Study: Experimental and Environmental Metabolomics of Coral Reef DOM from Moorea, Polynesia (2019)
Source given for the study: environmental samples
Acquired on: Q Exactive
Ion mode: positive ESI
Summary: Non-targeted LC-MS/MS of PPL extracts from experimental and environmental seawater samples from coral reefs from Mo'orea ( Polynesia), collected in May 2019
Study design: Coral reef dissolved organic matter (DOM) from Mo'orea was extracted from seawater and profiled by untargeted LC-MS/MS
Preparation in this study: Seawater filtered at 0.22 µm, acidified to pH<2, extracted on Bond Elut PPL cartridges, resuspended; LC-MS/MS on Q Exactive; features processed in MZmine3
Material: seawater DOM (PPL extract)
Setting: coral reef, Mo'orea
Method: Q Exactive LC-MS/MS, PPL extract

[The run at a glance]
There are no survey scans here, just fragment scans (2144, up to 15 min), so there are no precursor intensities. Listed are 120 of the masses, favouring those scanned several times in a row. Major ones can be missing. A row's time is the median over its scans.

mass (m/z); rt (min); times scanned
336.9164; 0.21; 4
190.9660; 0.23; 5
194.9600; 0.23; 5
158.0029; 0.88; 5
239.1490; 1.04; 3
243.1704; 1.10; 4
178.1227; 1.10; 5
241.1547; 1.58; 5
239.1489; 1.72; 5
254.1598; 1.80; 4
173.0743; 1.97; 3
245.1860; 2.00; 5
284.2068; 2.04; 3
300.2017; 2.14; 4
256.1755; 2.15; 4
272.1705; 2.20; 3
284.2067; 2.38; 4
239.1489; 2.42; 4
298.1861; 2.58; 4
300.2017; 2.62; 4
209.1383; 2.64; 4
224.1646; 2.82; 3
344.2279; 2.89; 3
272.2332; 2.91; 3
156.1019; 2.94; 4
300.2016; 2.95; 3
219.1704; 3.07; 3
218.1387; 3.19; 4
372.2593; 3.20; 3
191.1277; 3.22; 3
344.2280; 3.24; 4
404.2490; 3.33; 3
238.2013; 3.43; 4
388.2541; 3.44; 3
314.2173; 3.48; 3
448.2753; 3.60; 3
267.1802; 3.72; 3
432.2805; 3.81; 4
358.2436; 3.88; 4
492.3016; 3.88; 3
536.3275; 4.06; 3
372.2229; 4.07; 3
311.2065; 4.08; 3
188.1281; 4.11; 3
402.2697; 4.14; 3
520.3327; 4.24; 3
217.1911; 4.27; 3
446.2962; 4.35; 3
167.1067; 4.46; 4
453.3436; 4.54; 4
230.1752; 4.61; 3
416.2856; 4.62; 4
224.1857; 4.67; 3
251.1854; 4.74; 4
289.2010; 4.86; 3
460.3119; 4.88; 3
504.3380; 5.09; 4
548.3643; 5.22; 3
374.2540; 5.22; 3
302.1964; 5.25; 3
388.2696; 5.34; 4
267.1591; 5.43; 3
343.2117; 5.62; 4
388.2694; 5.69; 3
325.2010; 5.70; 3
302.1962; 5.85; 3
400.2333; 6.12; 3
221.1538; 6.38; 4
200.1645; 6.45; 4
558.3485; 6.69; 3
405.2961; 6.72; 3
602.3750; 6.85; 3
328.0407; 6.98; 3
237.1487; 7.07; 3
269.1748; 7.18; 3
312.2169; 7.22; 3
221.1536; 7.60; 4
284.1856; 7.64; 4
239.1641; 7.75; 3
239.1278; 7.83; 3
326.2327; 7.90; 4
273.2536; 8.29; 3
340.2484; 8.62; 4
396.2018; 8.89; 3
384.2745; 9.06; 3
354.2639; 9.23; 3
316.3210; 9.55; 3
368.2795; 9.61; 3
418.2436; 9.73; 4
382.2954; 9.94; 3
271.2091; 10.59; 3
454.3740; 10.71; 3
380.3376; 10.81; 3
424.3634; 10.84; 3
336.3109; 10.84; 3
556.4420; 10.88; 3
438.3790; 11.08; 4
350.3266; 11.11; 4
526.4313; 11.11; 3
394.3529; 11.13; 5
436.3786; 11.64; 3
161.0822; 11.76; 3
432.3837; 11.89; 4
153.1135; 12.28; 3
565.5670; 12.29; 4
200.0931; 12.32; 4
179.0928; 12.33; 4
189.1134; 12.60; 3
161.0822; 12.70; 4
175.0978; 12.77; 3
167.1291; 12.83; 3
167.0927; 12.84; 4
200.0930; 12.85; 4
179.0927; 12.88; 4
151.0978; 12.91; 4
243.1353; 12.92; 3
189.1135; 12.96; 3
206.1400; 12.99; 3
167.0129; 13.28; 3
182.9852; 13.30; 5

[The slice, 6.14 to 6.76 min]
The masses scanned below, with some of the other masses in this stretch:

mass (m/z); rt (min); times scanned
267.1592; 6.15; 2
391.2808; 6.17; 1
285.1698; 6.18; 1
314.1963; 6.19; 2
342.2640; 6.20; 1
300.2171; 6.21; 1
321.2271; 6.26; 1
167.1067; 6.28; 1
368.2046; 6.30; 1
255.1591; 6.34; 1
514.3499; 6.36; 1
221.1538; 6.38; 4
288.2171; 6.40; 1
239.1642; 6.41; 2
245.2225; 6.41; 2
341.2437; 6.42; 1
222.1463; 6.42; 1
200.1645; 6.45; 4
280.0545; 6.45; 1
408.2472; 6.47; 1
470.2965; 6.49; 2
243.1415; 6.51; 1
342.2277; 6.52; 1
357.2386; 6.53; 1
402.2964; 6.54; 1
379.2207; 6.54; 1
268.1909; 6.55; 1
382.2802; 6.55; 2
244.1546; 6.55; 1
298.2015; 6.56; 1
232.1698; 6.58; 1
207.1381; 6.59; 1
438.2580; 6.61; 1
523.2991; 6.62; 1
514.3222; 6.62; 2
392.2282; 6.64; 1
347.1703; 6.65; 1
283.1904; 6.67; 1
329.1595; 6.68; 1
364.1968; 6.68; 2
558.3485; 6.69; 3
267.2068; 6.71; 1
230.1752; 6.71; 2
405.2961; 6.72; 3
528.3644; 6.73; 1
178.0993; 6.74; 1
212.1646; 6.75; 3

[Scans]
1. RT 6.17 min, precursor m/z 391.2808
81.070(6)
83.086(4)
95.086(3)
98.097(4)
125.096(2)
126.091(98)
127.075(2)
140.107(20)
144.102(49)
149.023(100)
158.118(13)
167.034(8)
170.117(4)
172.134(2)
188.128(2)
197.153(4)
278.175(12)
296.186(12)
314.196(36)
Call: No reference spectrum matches. No confident formula. Low-mass fragments fit 158.118 C8H16NO2+, 144.102 C7H14NO2+, 140.107 C8H14NO+, 126.091 C7H12NO+, 81.070 C6H9+.

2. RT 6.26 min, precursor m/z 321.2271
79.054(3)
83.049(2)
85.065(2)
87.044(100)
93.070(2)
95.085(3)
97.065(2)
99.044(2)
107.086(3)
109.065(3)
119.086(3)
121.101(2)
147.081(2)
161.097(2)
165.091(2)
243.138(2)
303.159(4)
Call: C16H33O6+; most likely C16H32O6 as [M+H]+. No structure assigned. Estimated probability 0.83.
Assigned peaks:
- m/z 87.044 C4H7O2+

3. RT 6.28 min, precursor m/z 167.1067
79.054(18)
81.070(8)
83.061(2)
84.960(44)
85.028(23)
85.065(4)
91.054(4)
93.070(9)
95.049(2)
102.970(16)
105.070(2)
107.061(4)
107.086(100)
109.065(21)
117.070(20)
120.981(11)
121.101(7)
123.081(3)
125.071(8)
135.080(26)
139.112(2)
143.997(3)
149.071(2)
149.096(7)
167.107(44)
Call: C10H15O2+; most likely C10H14O2 as [M+H]+. No structure assigned. Estimated probability 0.72.
Assigned peaks:
- m/z 167.107 C10H15O2+ (precursor)
- m/z 149.096 C10H13O+ loss of H2O
- m/z 135.080 C9H11O+ loss of CH4O
- m/z 121.101 C9H13+ loss of CH2O2
- m/z 117.070 C9H9+
- m/z 109.065 C7H9O+ loss of C3H6O
- m/z 107.086 C8H11+ loss of C2H4O2
- m/z 93.070 C7H9+ loss of C3H6O2
- m/z 91.054 C7H7+ loss of C3H8O2
- m/z 85.028 C4H5O2+ loss of C6H10
- m/z 81.070 C6H9+ loss of C4H6O2
- m/z 79.054 C6H7+ loss of C4H8O2
Chance of each structure for C10H14O2 [M+H]+:
- methyl 3-cyclohexylprop-2-ynoate, COC(=O)C#CC1CCCCC1, p=0.07
- 3-methoxy-3a,4,5,6,7,7a-hexahydroinden-1-one, COC1=CC(=O)C2CCCCC12, p=0.06
- something else, p=0.87

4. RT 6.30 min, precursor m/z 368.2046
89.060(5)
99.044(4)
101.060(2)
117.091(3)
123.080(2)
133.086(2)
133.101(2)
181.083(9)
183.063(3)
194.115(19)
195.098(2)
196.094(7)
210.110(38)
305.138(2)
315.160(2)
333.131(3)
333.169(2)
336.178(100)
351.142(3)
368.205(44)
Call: Tentative composition C17H31NNaO6+. Estimated probability 0.79.
Assigned peaks:
- m/z 368.205 C17H31NNaO6+ (precursor)
- m/z 336.178 C16H27NNaO5+ loss of CH4O
- m/z 210.110 C9H17NNaO3+
- m/z 196.094 C8H15NNaO3+
- m/z 194.115 C9H17NNaO2+
- m/z 181.083 C8H14NaO3+
- m/z 89.060 C4H9O2+

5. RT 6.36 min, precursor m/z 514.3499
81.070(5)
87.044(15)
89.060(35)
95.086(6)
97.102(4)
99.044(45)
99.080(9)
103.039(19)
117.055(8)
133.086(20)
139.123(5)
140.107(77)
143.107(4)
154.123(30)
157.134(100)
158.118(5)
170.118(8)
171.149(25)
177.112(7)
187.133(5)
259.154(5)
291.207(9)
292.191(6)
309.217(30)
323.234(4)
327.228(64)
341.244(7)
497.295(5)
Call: Tentative composition C26H48N3O7+. Estimated probability 0.82.
Assigned peaks:
- m/z 341.244 C18H33N2O4+
- m/z 327.228 C17H31N2O4+
- m/z 309.217 C17H29N2O3+
- m/z 292.191 C17H26NO3+
- m/z 291.207 C17H27N2O2+
- m/z 259.154 C13H23O5+
- m/z 187.133 C10H19O3+
- m/z 171.149 C9H19N2O+
- m/z 170.118 C9H16NO2+
- m/z 158.118 C8H16NO2+
- m/z 157.134 C8H17N2O+
- m/z 154.123 C9H16NO+
- m/z 143.107 C8H15O2+
- m/z 140.107 C8H14NO+
- m/z 139.123 C8H15N2+
- m/z 117.055 C5H9O3+
- m/z 103.039 C4H7O3+
- m/z 99.080 C6H11O+
- m/z 99.044 C5H7O2+
- m/z 95.086 C7H11+
- m/z 87.044 C4H7O2+
- m/z 81.070 C6H9+

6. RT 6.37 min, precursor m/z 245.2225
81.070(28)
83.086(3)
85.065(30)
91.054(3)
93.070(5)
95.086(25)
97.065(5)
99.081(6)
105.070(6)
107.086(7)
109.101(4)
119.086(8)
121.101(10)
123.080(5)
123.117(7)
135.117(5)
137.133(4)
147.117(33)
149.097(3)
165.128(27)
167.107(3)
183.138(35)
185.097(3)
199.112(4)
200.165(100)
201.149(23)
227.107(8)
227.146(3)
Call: Tentative composition C13H29N2O2+. This ion alone may not settle the call. Estimated probability 0.75.
Assigned peaks:
- m/z 200.165 C11H22NO2+ loss of C2H7N
- m/z 135.117 C10H15+
- m/z 123.117 C9H15+
- m/z 123.080 C8H11O+
- m/z 121.101 C9H13+
- m/z 119.086 C9H11+
- m/z 109.101 C8H13+
- m/z 107.086 C8H11+
- m/z 105.070 C8H9+
- m/z 99.081 C6H11O+
- m/z 97.065 C6H9O+
- m/z 95.086 C7H11+
- m/z 93.070 C7H9+
- m/z 85.065 C5H9O+
- m/z 81.070 C6H9+

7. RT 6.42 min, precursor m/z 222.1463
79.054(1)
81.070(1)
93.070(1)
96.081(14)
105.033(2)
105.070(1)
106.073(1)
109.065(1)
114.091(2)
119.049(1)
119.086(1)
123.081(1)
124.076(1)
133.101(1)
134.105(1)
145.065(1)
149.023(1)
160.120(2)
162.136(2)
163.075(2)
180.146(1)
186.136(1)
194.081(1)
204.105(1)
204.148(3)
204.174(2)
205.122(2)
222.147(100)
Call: The ion is C11H21NNaO2+. This ion alone may not settle the call. Estimated probability 0.94.
Assigned peaks:
- m/z 222.147 C11H21NNaO2+ (precursor)
- m/z 133.101 C10H13+
- m/z 124.076 C7H10NO+
- m/z 123.081 C8H11O+
- m/z 119.086 C9H11+
- m/z 114.091 C6H12NO+
- m/z 109.065 C7H9O+
- m/z 105.070 C8H9+
- m/z 96.081 C6H10N+
- m/z 93.070 C7H9+
- m/z 81.070 C6H9+
- m/z 79.054 C6H7+

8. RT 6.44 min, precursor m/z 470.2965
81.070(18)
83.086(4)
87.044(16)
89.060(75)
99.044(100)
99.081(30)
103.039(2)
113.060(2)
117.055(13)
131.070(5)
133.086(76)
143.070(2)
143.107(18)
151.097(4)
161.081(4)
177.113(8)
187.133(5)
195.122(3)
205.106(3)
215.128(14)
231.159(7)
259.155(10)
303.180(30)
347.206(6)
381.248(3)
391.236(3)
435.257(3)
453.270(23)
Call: C21H44NO10+; most likely C21H40O10 as [M+NH4]+. No structure assigned. Estimated probability 0.90.
Assigned peaks:
- m/z 453.270 C21H41O10+ loss of NH3
- m/z 231.159 C12H23O4+
- m/z 215.128 C11H19O4+
- m/z 187.133 C10H19O3+
- m/z 177.113 C8H17O4+
- m/z 161.081 C7H13O4+
- m/z 151.097 C6H15O4+
- m/z 143.107 C8H15O2+
- m/z 133.086 C6H13O3+
- m/z 131.070 C6H11O3+
- m/z 117.055 C5H9O3+
- m/z 99.081 C6H11O+
- m/z 99.044 C5H7O2+
- m/z 89.060 C4H9O2+
- m/z 87.044 C4H7O2+
- m/z 83.086 C6H11+
- m/z 81.070 C6H9+

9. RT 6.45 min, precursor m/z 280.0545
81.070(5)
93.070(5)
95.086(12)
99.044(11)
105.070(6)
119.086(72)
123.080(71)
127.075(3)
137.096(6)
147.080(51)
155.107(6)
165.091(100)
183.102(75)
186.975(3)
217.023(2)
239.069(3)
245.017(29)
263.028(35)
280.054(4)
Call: C10H19BrNO3+; most likely C10H15BrO3 as [M+NH4]+. No structure assigned. Estimated probability 0.91.
Assigned peaks:
- m/z 280.054 C10H19BrNO3+ (precursor)
- m/z 263.028 C10H16BrO3+ loss of NH3
- m/z 245.017 C10H14BrO2+ loss of H2O + NH3
- m/z 155.107 C9H15O2+
- m/z 147.080 C10H11O+
- m/z 137.096 C9H13O+
- m/z 123.080 C8H11O+
- m/z 119.086 C9H11+
- m/z 105.070 C8H9+
- m/z 99.044 C5H7O2+
- m/z 95.086 C7H11+
- m/z 93.070 C7H9+
- m/z 81.070 C6H9+

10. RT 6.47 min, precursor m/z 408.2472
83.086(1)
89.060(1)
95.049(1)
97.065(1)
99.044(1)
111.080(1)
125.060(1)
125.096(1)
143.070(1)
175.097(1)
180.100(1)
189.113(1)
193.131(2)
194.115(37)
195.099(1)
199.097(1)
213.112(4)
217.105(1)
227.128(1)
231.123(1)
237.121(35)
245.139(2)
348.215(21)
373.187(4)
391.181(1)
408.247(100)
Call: C19H35N3NaO5+; most likely C19H35N3O5 as [M+Na]+. No structure assigned. Estimated probability 0.94.
Assigned peaks:
- m/z 408.247 C19H35N3NaO5+ (precursor)
- m/z 348.215 C18H31NNaO4+ loss of CH4N2O
- m/z 245.139 C12H21O5+
- m/z 237.121 C10H18N2NaO3+
- m/z 213.112 C11H17O4+
- m/z 194.115 C9H17NNaO2+
- m/z 193.131 C9H18N2NaO+

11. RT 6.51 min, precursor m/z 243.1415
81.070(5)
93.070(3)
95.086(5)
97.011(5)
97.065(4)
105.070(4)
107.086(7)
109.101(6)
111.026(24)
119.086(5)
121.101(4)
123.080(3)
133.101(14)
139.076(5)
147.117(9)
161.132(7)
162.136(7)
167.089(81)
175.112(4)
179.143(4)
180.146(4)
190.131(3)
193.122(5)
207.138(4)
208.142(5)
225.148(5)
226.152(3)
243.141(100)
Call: Tentative composition C13H23O2S+. A better scan would help confirm this. Estimated probability 0.85.
Assigned peaks:
- m/z 243.141 C13H23O2S+ (precursor)
- m/z 207.138 C13H19O2+
- m/z 193.122 C12H17O2+
- m/z 179.143 C12H19O+ loss of CH4OS
- m/z 175.112 C12H15O+
- m/z 167.089 C10H15S+ loss of C3H8O2
- m/z 161.132 C12H17+
- m/z 147.117 C11H15+
- m/z 139.076 C8H11O2+
- m/z 133.101 C10H13+
- m/z 121.101 C9H13+
- m/z 119.086 C9H11+
- m/z 111.026 C6H7S+
- m/z 109.101 C8H13+
- m/z 107.086 C8H11+
- m/z 105.070 C8H9+
- m/z 97.065 C6H9O+
- m/z 97.011 C5H5S+
- m/z 95.086 C7H11+
- m/z 81.070 C6H9+

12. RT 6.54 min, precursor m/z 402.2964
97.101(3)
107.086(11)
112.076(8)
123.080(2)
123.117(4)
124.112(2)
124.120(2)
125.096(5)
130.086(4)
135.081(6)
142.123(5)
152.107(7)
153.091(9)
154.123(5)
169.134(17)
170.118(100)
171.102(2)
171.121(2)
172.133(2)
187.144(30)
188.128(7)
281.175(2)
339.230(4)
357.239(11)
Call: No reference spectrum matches. Ranked ion formulas (unconfirmed): C20H40N3O5+, score 0.35. Neutral losses: C2H7N to 357.239. Low-mass fragments fit 170.118 C9H16NO2+, 169.134 C9H17N2O+, 154.123 C9H16NO+, 153.091 C9H13O2+, 152.107 C9H14NO+, 135.081 C9H11O+, 125.096 C8H13O+, 112.076 C6H10NO+, 107.086 C8H11+.

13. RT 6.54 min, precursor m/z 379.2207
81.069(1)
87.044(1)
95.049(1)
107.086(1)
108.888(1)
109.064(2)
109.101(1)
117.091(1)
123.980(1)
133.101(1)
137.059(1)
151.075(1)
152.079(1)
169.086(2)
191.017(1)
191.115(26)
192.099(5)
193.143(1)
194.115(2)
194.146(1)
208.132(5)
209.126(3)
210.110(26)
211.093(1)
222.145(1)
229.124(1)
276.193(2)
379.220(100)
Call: C18H32N2NaO5+; most likely C18H32N2O5 as [M+Na]+. No structure assigned. Estimated probability 0.87.
Assigned peaks:
- m/z 379.220 C18H32N2NaO5+ (precursor)
- m/z 276.193 C15H27NNaO2+
- m/z 210.110 C9H17NNaO3+
- m/z 209.126 C9H18N2NaO2+
- m/z 194.115 C9H17NNaO2+
- m/z 193.143 C9H21O4+
- m/z 192.099 C9H15NNaO2+
- m/z 191.115 C9H16N2NaO+
- m/z 169.086 C9H13O3+
- m/z 133.101 C10H13+
- m/z 117.091 C6H13O2+
- m/z 109.101 C8H13+
- m/z 109.064 C7H9O+
- m/z 107.086 C8H11+

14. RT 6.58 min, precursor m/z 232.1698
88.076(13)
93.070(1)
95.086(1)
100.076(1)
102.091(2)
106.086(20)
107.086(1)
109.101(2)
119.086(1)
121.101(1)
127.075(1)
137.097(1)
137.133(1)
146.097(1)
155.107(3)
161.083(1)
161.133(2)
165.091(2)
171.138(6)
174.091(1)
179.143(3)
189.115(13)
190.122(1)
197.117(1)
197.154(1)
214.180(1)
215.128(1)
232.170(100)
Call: Tentative composition C15H22NO+. Estimated probability 0.67.
Assigned peaks:
- m/z 232.170 C15H22NO+ (precursor)
- m/z 190.122 C12H16NO+ loss of C3H6
- m/z 189.115 C12H15NO+•
- m/z 179.143 C12H19O+ loss of C3H3N
- m/z 174.091 C11H12NO+ loss of C4H10
- m/z 161.133 C12H17+ loss of C3H5NO
- m/z 146.097 C10H12N+ loss of C5H10O
- m/z 137.133 C10H17+ loss of C5H5NO
- m/z 137.097 C9H13O+ loss of C6H9N
- m/z 121.101 C9H13+
- m/z 119.086 C9H11+
- m/z 109.101 C8H13+
- m/z 107.086 C8H11+
- m/z 102.091 C5H12NO+
- m/z 100.076 C5H10NO+
- m/z 95.086 C7H11+
- m/z 93.070 C7H9+
- m/z 88.076 C4H10NO+

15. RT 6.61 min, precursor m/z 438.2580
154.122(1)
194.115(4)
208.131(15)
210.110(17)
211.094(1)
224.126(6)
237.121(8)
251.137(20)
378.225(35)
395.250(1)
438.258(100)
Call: C20H37N3NaO6+; most likely C20H37N3O6 as [M+Na]+. No structure assigned. This ion alone may not settle the call. Estimated probability 0.77.
Assigned peaks:
- m/z 438.258 C20H37N3NaO6+ (precursor)
- m/z 378.225 C19H33NNaO5+ loss of CH4N2O
- m/z 251.137 C11H20N2NaO3+
- m/z 237.121 C10H18N2NaO3+
- m/z 224.126 C10H19NNaO3+
- m/z 210.110 C9H17NNaO3+
- m/z 208.131 C10H19NNaO2+
- m/z 194.115 C9H17NNaO2+

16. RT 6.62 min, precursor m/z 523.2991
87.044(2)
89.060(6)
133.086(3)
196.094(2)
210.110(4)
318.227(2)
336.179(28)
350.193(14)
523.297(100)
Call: C25H44N2NaO8+; most likely C25H44N2O8 as [M+Na]+. No structure assigned. This ion alone may not settle the call. Estimated probability 0.78.
Assigned peaks:
- m/z 523.297 C25H44N2NaO8+ (precursor)
- m/z 350.193 C17H29NNaO5+
- m/z 336.179 C16H27NNaO5+
- m/z 210.110 C9H17NNaO3+
- m/z 196.094 C8H15NNaO3+
- m/z 133.086 C6H13O3+
- m/z 89.060 C4H9O2+
- m/z 87.044 C4H7O2+

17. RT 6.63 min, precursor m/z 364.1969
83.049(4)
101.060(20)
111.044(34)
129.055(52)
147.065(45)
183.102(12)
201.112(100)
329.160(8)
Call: [M+NH4]+ of C16H26O8; a weak lead is 6-[4-(5-carboxypentanoyloxy)butoxy]-6-oxohexanoic acid, O=C(O)CCCCC(=O)OCCCCOC(=O)CCCCC(=O)O or something close to it. Estimated probability 0.51. Likely class: Carboxylic acids and derivatives.
Assigned peaks:
- m/z 329.160 C16H25O7+ loss of H2O + NH3
- m/z 201.112 C10H17O4+
- m/z 183.102 C10H15O3+
- m/z 147.065 C6H11O4+
- m/z 129.055 C6H9O3+
- m/z 111.044 C6H7O2+
- m/z 101.060 C5H9O2+
Chance of each structure for C16H26O8 [M+NH4]+:
- 6-[4-(5-carboxypentanoyloxy)butoxy]-6-oxohexanoic acid, O=C(O)CCCCC(=O)OCCCCOC(=O)CCCCC(=O)O, p=0.41
- 6-[3-(5-carboxypentanoyloxy)butoxy]-6-oxohexanoic acid, CC(CCOC(=O)CCCCC(=O)O)OC(=O)CCCCC(=O)O, p=0.15
- something else, p=0.44

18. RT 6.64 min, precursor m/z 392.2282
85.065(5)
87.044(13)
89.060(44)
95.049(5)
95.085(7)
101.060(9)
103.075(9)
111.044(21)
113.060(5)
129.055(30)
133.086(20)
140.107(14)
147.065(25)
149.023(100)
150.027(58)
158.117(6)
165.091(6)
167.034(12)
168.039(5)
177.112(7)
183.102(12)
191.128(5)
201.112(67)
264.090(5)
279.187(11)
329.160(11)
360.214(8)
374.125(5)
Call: Tentative composition C18H34NO8+. Estimated probability 0.57.
Assigned peaks:
- m/z 329.160 C16H25O7+
- m/z 201.112 C10H17O4+
- m/z 191.128 C9H19O4+
- m/z 183.102 C10H15O3+
- m/z 177.112 C8H17O4+
- m/z 167.034 C8H7O4+
- m/z 165.091 C10H13O2+
- m/z 158.117 C8H16NO2+
- m/z 149.023 C8H5O3+
- m/z 147.065 C6H11O4+
- m/z 140.107 C8H14NO+
- m/z 133.086 C6H13O3+
- m/z 129.055 C6H9O3+
- m/z 113.060 C6H9O2+
- m/z 111.044 C6H7O2+
- m/z 103.075 C5H11O2+
- m/z 101.060 C5H9O2+
- m/z 95.085 C7H11+
- m/z 95.049 C6H7O+
- m/z 89.060 C4H9O2+
- m/z 87.044 C4H7O2+
- m/z 85.065 C5H9O+

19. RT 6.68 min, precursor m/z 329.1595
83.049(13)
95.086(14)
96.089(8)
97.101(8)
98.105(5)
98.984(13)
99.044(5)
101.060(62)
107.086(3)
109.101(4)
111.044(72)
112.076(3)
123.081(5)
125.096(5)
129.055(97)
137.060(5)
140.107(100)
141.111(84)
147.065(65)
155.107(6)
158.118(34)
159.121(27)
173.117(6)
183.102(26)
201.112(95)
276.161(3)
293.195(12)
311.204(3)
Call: Appears at about the same time as scan 17, and together they fit one molecule, C16H26O8, as [M+NH4]+ there and [M+H-H2O]+ here. That would make the ion C16H25O7+.
Assigned peaks:
- m/z 201.112 C10H17O4+
- m/z 183.102 C10H15O3+
- m/z 173.117 C9H17O3+
- m/z 155.107 C9H15O2+
- m/z 147.065 C6H11O4+
- m/z 137.060 C8H9O2+
- m/z 129.055 C6H9O3+
- m/z 125.096 C8H13O+
- m/z 123.081 C8H11O+
- m/z 111.044 C6H7O2+
- m/z 101.060 C5H9O2+
- m/z 99.044 C5H7O2+
- m/z 97.101 C7H13+
- m/z 95.086 C7H11+
- m/z 83.049 C5H7O+

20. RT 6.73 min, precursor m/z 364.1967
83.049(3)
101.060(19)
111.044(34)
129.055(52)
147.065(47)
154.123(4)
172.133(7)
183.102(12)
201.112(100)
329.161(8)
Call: [M+NH4]+ of C16H26O8; a weak lead is 6-[4-(5-carboxypentanoyloxy)butoxy]-6-oxohexanoic acid, O=C(O)CCCCC(=O)OCCCCOC(=O)CCCCC(=O)O or something close to it. Estimated probability 0.51. Likely class: Carboxylic acids and derivatives.
Assigned peaks:
- m/z 201.112 C10H17O4+
- m/z 183.102 C10H15O3+
- m/z 172.133 C9H18NO2+
- m/z 154.123 C9H16NO+
- m/z 147.065 C6H11O4+
- m/z 129.055 C6H9O3+
- m/z 111.044 C6H7O2+
- m/z 101.060 C5H9O2+
Chance of each structure for C16H26O8 [M+NH4]+:
- 6-[4-(5-carboxypentanoyloxy)butoxy]-6-oxohexanoic acid, O=C(O)CCCCC(=O)OCCCCOC(=O)CCCCC(=O)O, p=0.41
- 6-[3-(5-carboxypentanoyloxy)butoxy]-6-oxohexanoic acid, CC(CCOC(=O)CCCCC(=O)O)OC(=O)CCCCC(=O)O, p=0.15
- something else, p=0.44

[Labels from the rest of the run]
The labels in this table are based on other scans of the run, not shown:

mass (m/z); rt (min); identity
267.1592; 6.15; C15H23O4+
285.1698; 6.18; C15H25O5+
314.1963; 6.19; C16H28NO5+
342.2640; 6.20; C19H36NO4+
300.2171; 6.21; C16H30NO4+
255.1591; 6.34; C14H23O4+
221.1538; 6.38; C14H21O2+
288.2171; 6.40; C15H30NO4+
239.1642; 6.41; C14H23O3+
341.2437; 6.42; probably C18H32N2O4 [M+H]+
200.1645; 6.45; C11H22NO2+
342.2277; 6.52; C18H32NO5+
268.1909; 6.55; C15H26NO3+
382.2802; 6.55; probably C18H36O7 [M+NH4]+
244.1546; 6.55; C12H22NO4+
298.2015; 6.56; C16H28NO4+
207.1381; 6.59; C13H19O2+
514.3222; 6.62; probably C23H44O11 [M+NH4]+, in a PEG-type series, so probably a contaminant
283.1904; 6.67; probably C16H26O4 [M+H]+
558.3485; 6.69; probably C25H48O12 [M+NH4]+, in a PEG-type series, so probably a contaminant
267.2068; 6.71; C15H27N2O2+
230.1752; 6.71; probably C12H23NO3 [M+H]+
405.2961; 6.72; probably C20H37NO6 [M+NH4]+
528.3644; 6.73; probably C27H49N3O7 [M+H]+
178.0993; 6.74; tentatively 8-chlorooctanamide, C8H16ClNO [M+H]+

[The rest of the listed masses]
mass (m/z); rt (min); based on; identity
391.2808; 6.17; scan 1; unknown
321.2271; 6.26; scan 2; probably C16H32O6 [M+H]+
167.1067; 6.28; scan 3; probably C10H14O2 [M+H]+
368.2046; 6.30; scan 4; tentatively C17H31NNaO6+
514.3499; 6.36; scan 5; tentatively C26H48N3O7+
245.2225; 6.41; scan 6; tentatively C13H29N2O2+
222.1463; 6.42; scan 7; probably C11H21NNaO2+
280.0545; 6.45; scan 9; probably C10H15BrO3 [M+NH4]+
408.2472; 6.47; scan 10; probably C19H35N3O5 [M+Na]+
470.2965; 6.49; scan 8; probably C21H40O10 [M+NH4]+, in a PEG-type series, so probably a contaminant
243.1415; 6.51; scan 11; tentatively C13H23O2S+
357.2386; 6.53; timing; probably [M+H]+ of the molecule that gives 379.2207 (C18H32N2O5)
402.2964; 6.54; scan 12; unknown
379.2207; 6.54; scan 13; probably C18H32N2O5 [M+Na]+
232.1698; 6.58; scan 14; tentatively C15H22NO+
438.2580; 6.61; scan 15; probably C20H37N3O6 [M+Na]+
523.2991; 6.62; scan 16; probably C25H44N2O8 [M+Na]+
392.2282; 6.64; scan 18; tentatively C18H34NO8+
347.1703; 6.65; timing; probably [M+H]+ of the molecule that gives 364.1968 (C16H26O8), usually a lab contaminant
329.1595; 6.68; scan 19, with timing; probably [M+H-H2O]+ of the molecule that gives 364.1968 (C16H26O8), usually a lab contaminant
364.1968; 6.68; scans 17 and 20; tentatively 6-[4-(5-carboxypentanoyloxy)butoxy]-6-oxohexanoic acid or an isomer, C16H26O8 [M+NH4]+, usually a lab contaminant
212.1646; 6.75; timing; probably [M+H-H2O]+ of the molecule that gives 230.1752 (C12H23NO3)

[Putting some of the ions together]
- At 6.54 min, 2 masses probably come from one molecule, C18H32N2O5: 379.2207 [M+Na]+ and 357.2386 [M+H]+.
- At 6.68 min, 3 masses probably come from one molecule, tentatively 6-[4-(5-carboxypentanoyloxy)butoxy]-6-oxohexanoic acid or an isomer (C16H26O8), usually a lab contaminant: 364.1968 [M+NH4]+, 347.1703 [M+H]+ and 329.1595 [M+H-H2O]+.
- At 6.71 min, 2 masses probably come from one molecule, C12H23NO3: 230.1752 [M+H]+ and 212.1646 [M+H-H2O]+.